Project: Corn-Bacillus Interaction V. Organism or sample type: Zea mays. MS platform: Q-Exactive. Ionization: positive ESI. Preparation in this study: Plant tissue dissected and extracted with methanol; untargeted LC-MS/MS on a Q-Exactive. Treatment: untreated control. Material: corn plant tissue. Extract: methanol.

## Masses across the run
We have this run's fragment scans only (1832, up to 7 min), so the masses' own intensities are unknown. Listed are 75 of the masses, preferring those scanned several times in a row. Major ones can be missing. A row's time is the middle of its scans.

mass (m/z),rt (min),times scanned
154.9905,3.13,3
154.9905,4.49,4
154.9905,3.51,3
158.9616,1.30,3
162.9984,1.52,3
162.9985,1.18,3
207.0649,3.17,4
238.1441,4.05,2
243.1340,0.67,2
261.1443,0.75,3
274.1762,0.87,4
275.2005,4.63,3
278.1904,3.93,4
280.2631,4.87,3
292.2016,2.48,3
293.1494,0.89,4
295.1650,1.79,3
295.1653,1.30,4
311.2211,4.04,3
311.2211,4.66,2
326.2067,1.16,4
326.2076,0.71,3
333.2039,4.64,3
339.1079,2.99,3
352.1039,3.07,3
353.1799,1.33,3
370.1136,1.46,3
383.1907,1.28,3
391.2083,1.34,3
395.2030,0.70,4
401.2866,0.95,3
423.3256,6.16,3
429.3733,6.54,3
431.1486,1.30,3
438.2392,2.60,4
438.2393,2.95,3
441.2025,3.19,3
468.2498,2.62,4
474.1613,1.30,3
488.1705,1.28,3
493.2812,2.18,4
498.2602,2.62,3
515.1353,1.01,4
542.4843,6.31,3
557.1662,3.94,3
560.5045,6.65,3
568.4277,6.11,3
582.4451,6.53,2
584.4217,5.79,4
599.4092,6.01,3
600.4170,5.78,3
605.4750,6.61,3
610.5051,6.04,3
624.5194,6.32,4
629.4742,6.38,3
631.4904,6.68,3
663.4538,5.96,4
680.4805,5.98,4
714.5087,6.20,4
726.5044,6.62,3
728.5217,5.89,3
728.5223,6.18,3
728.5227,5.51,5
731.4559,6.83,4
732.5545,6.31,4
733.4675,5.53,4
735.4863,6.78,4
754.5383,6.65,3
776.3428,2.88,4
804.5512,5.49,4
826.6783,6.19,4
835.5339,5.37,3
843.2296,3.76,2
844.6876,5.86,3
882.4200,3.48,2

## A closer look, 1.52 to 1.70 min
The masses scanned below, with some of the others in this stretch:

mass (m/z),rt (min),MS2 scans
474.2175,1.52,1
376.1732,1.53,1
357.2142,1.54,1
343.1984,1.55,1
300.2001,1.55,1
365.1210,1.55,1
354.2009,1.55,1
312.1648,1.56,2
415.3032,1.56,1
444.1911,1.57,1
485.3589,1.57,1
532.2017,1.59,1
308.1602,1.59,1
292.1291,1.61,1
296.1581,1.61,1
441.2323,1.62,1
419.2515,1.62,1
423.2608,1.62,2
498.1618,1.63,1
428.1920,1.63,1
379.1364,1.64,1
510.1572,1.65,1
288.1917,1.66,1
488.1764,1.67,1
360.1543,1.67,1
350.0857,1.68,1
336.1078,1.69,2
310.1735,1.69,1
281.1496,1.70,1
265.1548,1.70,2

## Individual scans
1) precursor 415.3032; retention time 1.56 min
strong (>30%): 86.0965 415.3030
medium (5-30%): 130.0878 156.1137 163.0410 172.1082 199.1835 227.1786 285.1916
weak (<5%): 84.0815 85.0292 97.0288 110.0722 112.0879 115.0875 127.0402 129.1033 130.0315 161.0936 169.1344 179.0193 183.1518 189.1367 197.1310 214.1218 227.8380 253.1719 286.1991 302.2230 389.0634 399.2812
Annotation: Likely formula C19H38N6O4 ([M+H]+, ion C19H39N6O4+).
Peak assignments: 84.0815: C5H10N+; 85.0292: C4H5O2+; 86.0965: C5H12N+; 97.0288: C5H5O2+; 110.0722: C5H8N3+; 112.0879: C5H10N3+; 115.0875: C5H11N2O+; 129.1033: C6H13N2O+; 156.1137: C7H14N3O+; 169.1344: C9H17N2O+; 172.1082: C7H14N3O2+; 214.1218: C14H16NO+; 285.1916: C13H25N4O3+; 302.2230: C18H28N3O+; 415.3030: C19H39N6O4+ precursor

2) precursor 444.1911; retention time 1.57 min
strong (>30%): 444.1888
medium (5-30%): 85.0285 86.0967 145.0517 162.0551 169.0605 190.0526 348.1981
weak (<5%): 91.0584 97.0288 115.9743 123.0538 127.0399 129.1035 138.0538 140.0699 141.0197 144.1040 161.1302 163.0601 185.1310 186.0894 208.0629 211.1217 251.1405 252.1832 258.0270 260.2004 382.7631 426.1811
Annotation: Best ion formula, uncertain: C21H31KN3O5+. Another ion of the same compound would help confirm this.
Peak assignments: 85.0285: C4H5O2+; 86.0967: C5H12N+; 97.0288: C5H5O2+; 115.9743: CH3KNO3+; 127.0399: C6H7O3+; 140.0699: C7H10NO2+; 145.0517: C9H7NO+•; 162.0551: C9H8NO2+; 169.0605: C7H9N2O3+; 186.0894: C7H17KNO2+; 208.0629: C13H8N2O+•; 211.1217: C9H20KN2O+; 258.0270: C10H9KN3O3+; 260.2004: C17H26NO+; 426.1811: C21H29KN3O4+; 444.1888: C21H31KN3O5+ precursor

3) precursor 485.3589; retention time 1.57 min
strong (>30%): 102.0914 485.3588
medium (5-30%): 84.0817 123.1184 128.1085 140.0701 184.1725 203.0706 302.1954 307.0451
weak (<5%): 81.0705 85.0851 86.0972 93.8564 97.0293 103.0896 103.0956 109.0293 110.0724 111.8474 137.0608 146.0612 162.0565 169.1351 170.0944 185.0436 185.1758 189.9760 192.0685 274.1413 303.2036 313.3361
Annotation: Tentatively CC1(C)CC(OC(=O)CCC(=O)OC2CC(C)(C)N(CCO)C(C)(C)C2)CC(C)(C)N1CCO (C26H48N2O6, [M+H]+).
Ranked candidates for C26H48N2O6 [M+H]+: 70% CC1(C)CC(OC(=O)CCC(=O)OC2CC(C)(C)N(CCO)C(C)(C)C2)CC(C)(C)N1CCO; 4% CCON1C(C)(C)CC(OC(=O)CCC(=O)OC2CC(C)(C)N(OCC)C(C)(C)C2)CC1(C)C; 26% none of these
Peak assignments: 84.0817: C5H10N+; 102.0914: C5H12NO+; 140.0701: C7H10NO2+; 203.0706: C12H11O3+; 302.1954: C15H28NO5+; 485.3588: C26H49N2O6+ precursor

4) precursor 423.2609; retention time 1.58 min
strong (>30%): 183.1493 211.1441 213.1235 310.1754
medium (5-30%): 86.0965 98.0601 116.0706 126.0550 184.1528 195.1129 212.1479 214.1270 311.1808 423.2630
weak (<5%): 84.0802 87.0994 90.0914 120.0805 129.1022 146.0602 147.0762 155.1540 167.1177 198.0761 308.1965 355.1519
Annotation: Likely formula C21H34N4O5 ([M+H]+, ion C21H35N4O5+).
Ranked candidates for C21H34N4O5 [M+H]+: 12% CC(C)CC(N)C(=O)N1CCCC1C(=O)N1CCCC1C(=O)N1CCCC1C(=O)O (in silico); 9% CCC(C)C(N)C(=O)N1CCCC1C(=O)N1CCCC1C(=O)N1CCCC1C(=O)O (in silico); 79% none of these
Peak assignments: 86.0965: C5H12N+; 98.0601: C5H8NO+; 116.0706: C5H10NO2+; 126.0550: C6H8NO2+; 183.1493: C10H19N2O+; 195.1129: C10H15N2O2+; 211.1441: C11H19N2O2+; 213.1235: C10H17N2O3+; 308.1965: C16H26N3O3+; 310.1754: C15H24N3O4+; 423.2630: C21H35N4O5+ precursor

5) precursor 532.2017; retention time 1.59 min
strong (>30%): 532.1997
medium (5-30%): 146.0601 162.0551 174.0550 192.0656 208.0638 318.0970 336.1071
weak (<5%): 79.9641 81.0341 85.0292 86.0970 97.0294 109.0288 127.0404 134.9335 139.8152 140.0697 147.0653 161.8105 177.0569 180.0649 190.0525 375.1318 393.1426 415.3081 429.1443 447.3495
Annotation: Fragments with one fitting formula: 109.0288 C6H5O2+, 86.0970 C5H12N+, 85.0292 C4H5O2+. Formula: undetermined. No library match.

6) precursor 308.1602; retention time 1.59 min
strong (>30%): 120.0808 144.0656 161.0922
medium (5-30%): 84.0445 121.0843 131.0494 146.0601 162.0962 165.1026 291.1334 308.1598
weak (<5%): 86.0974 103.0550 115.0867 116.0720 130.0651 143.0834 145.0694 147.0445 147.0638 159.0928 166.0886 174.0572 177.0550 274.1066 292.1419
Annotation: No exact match. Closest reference: Phe-Gln, NC(=O)CCC(NC(=O)C(N)Cc1ccccc1)C(=O)O ([M+H]+ 294.1448), shifted by +14.0157 (+CH2). (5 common, 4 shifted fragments) So [M+H]+ of C15H21N3O4. The link is tentative.
Peak assignments: 84.0445: C4H6NO+; 86.0974: C5H12N+; 115.0867: C5H11N2O+; 120.0808: C8H10N+; 131.0494: C9H7O+; 144.0656: C6H10NO3+; 161.0922: C6H13N2O3+; 165.1026: C9H13N2O+; 291.1334: C15H19N2O4+; 308.1598: C15H22N3O4+ precursor

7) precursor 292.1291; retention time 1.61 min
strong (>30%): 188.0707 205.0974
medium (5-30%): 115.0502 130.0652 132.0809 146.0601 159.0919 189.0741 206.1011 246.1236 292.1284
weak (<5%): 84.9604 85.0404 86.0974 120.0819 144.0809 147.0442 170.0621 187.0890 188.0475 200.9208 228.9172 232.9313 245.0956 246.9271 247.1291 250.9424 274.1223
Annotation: Likely NC(CO)C(=O)NC(Cc1c[nH]c2ccccc12)C(=O)O or a close isomer (C14H17N3O4, [M+H]+). Likely class: Carboxylic acids and derivatives.
Peak assignments: 115.0502: C4H7N2O2+; 130.0652: C9H8N+; 132.0809: C9H10N+; 144.0809: C10H10N+; 146.0601: C9H8NO+; 147.0442: C9H7O2+; 159.0919: C10H11N2+; 188.0707: C11H10NO2+; 205.0974: C11H13N2O2+; 246.1236: C13H16N3O2+; 292.1284: C14H18N3O4+ precursor

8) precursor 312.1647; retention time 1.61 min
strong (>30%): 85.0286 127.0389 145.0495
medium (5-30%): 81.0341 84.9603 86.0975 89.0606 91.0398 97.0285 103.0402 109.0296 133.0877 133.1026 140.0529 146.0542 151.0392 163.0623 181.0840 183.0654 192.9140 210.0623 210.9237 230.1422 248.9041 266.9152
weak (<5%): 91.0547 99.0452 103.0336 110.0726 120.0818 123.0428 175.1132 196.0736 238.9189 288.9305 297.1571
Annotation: Best ion formula, uncertain: C12H26NO8+. Another ion of the same compound would help confirm this.
Peak assignments: 81.0341: C5H5O+; 85.0286: C4H5O2+; 89.0606: C4H9O2+; 91.0398: C3H7O3+; 97.0285: C5H5O2+; 127.0389: C6H7O3+; 145.0495: C6H9O4+; 151.0392: C8H7O3+; 183.0654: C9H11O4+

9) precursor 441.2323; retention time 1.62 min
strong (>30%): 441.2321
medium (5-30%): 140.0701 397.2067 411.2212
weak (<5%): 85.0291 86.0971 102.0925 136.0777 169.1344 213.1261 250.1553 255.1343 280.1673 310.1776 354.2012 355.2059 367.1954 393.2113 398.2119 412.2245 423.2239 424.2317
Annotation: Best ion formula, uncertain: C18H34N4NaO7+. Another ion of the same compound would help confirm this.
Peak assignments: 86.0971: C5H12N+; 140.0701: C7H10NO2+; 169.1344: C9H17N2O+; 367.1954: C15H28N4NaO5+; 393.2113: C17H30N4NaO5+; 411.2212: C17H32N4NaO6+; 423.2239: C18H32N4NaO6+; 441.2321: C18H34N4NaO7+ precursor

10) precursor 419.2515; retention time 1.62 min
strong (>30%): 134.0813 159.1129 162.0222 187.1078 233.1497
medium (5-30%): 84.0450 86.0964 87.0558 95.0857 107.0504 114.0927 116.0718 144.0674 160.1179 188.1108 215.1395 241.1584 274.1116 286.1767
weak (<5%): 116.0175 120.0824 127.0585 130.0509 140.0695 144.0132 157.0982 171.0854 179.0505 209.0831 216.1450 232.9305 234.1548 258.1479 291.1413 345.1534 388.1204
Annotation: Best ion formula, uncertain: C18H35N4O7+.
Peak assignments: 84.0450: C4H6NO+; 86.0964: C5H12N+; 87.0558: C3H7N2O+; 95.0857: C7H11+; 134.0813: C5H12NO3+; 159.1129: C7H15N2O2+; 187.1078: C8H15N2O3+; 215.1395: C10H19N2O3+; 233.1497: C10H21N2O4+; 286.1767: C13H24N3O4+

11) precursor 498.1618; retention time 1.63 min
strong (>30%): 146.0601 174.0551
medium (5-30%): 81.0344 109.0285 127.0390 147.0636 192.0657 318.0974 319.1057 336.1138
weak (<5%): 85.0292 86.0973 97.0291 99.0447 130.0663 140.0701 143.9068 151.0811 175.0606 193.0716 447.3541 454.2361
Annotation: The ion is C22H28NO12+.
Peak assignments: 81.0344: C5H5O+; 85.0292: C4H5O2+; 109.0285: C6H5O2+; 127.0390: C6H7O3+; 146.0601: C9H8NO+; 174.0551: C10H8NO2+; 192.0657: C10H10NO3+; 318.0974: C16H16NO6+

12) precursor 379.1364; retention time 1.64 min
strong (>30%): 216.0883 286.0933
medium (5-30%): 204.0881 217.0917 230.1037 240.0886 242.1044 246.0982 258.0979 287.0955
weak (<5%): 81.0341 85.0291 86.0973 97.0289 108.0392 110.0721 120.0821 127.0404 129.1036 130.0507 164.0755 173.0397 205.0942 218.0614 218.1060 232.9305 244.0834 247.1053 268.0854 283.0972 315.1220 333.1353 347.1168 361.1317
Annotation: Likely formula C15H18N6O6 ([M+H]+, ion C15H19N6O6+).
Ranked candidates for C15H18N6O6 [M+H]+: 22% COC(=O)NC(C(=O)O)C(O)Cc1c(C)nc2n(C)c3nc[nH]c3c(=O)n12 (in silico); 78% none of these
Peak assignments: 86.0973: C5H12N+; 204.0881: C9H10N5O+; 216.0883: C10H10N5O+; 240.0886: C12H10N5O+; 242.1044: C12H12N5O+; 286.0933: C13H12N5O3+

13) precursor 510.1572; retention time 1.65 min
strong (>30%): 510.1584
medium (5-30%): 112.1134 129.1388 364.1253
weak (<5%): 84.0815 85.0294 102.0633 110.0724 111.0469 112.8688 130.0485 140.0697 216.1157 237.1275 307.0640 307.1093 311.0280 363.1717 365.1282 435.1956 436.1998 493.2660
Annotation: The ion is C21H29NNaO12+. Another ion of the same compound would help confirm this.

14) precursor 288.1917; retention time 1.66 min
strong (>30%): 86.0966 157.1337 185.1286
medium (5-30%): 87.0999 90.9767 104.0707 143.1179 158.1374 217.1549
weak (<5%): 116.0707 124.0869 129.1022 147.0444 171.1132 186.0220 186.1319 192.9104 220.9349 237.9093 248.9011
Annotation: Likely formula C13H25N3O4 ([M+H]+, ion C13H26N3O4+). Likely class: Polypeptides.
Peak assignments: 86.0966: C5H12N+; 104.0707: C4H10NO2+; 143.1179: C7H15N2O+; 157.1337: C8H17N2O+; 185.1286: C9H17N2O2+; 217.1549: C10H21N2O3+

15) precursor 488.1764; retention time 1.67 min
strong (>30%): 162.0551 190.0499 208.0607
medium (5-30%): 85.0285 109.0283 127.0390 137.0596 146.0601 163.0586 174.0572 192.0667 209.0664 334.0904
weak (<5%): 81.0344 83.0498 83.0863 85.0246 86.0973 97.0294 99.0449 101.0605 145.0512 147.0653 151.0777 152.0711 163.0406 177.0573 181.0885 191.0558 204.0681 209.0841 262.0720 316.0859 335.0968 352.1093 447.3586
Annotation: Likely formula C21H29NO12 ([M+H]+, ion C21H30NO12+).
Peak assignments: 81.0344: C5H5O+; 85.0285: C4H5O2+; 97.0294: C5H5O2+; 109.0283: C6H5O2+; 127.0390: C6H7O3+; 137.0596: C8H9O2+; 146.0601: C9H8NO+; 162.0551: C9H8NO2+; 190.0499: C10H8NO3+; 192.0667: C10H10NO3+; 208.0607: C10H10NO4+

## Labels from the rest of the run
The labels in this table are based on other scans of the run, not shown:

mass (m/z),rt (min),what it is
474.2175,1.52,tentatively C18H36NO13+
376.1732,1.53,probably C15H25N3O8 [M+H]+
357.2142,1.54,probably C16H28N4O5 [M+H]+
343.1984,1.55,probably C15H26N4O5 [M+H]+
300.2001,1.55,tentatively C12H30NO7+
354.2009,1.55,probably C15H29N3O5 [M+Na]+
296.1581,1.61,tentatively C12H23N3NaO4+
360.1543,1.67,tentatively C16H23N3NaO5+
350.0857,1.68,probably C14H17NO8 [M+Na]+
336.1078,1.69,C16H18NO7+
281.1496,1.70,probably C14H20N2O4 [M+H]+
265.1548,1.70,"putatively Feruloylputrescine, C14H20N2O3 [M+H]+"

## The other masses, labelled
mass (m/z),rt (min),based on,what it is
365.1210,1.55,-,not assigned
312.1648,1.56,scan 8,tentatively C12H26NO8+
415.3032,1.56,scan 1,probably C19H38N6O4 [M+H]+
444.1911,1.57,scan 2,tentatively C21H31KN3O5+
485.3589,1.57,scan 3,"tentatively CC1(C)CC(OC(=O)CCC(=O)OC2CC(C)(C)N(CCO)C(C)(C)C2)CC(C)(C)N1CCO, C26H48N2O6 [M+H]+, usually a lab contaminant"
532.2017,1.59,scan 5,not assigned
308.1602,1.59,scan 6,probably C15H21N3O4 [M+H]+
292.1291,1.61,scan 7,"likely NC(CO)C(=O)NC(Cc1c[nH]c2ccccc12)C(=O)O or an isomer, C14H17N3O4 [M+H]+"
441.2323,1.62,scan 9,tentatively C18H34N4NaO7+
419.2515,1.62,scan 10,tentatively C18H35N4O7+
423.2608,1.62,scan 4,probably C21H34N4O5 [M+H]+
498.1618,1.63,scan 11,C22H28NO12+
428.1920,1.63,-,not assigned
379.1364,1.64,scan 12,probably C15H18N6O6 [M+H]+
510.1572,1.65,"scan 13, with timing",probably [M+Na]+ of the molecule that gives 488.1764 (C21H29NO12)
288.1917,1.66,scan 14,probably C13H25N3O4 [M+H]+
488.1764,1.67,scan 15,probably C21H29NO12 [M+H]+
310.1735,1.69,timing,probably [M+Na]+ of the molecule that gives 288.1917 (C13H25N3O4)

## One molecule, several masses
- At 1.66 min, 2 masses probably come from one molecule, C13H25N3O4: 288.1917 [M+H]+ and 310.1735 [M+Na]+.
- At 1.67 min, 2 masses probably come from one molecule, C21H29NO12: 488.1764 [M+H]+ and 510.1572 [M+Na]+.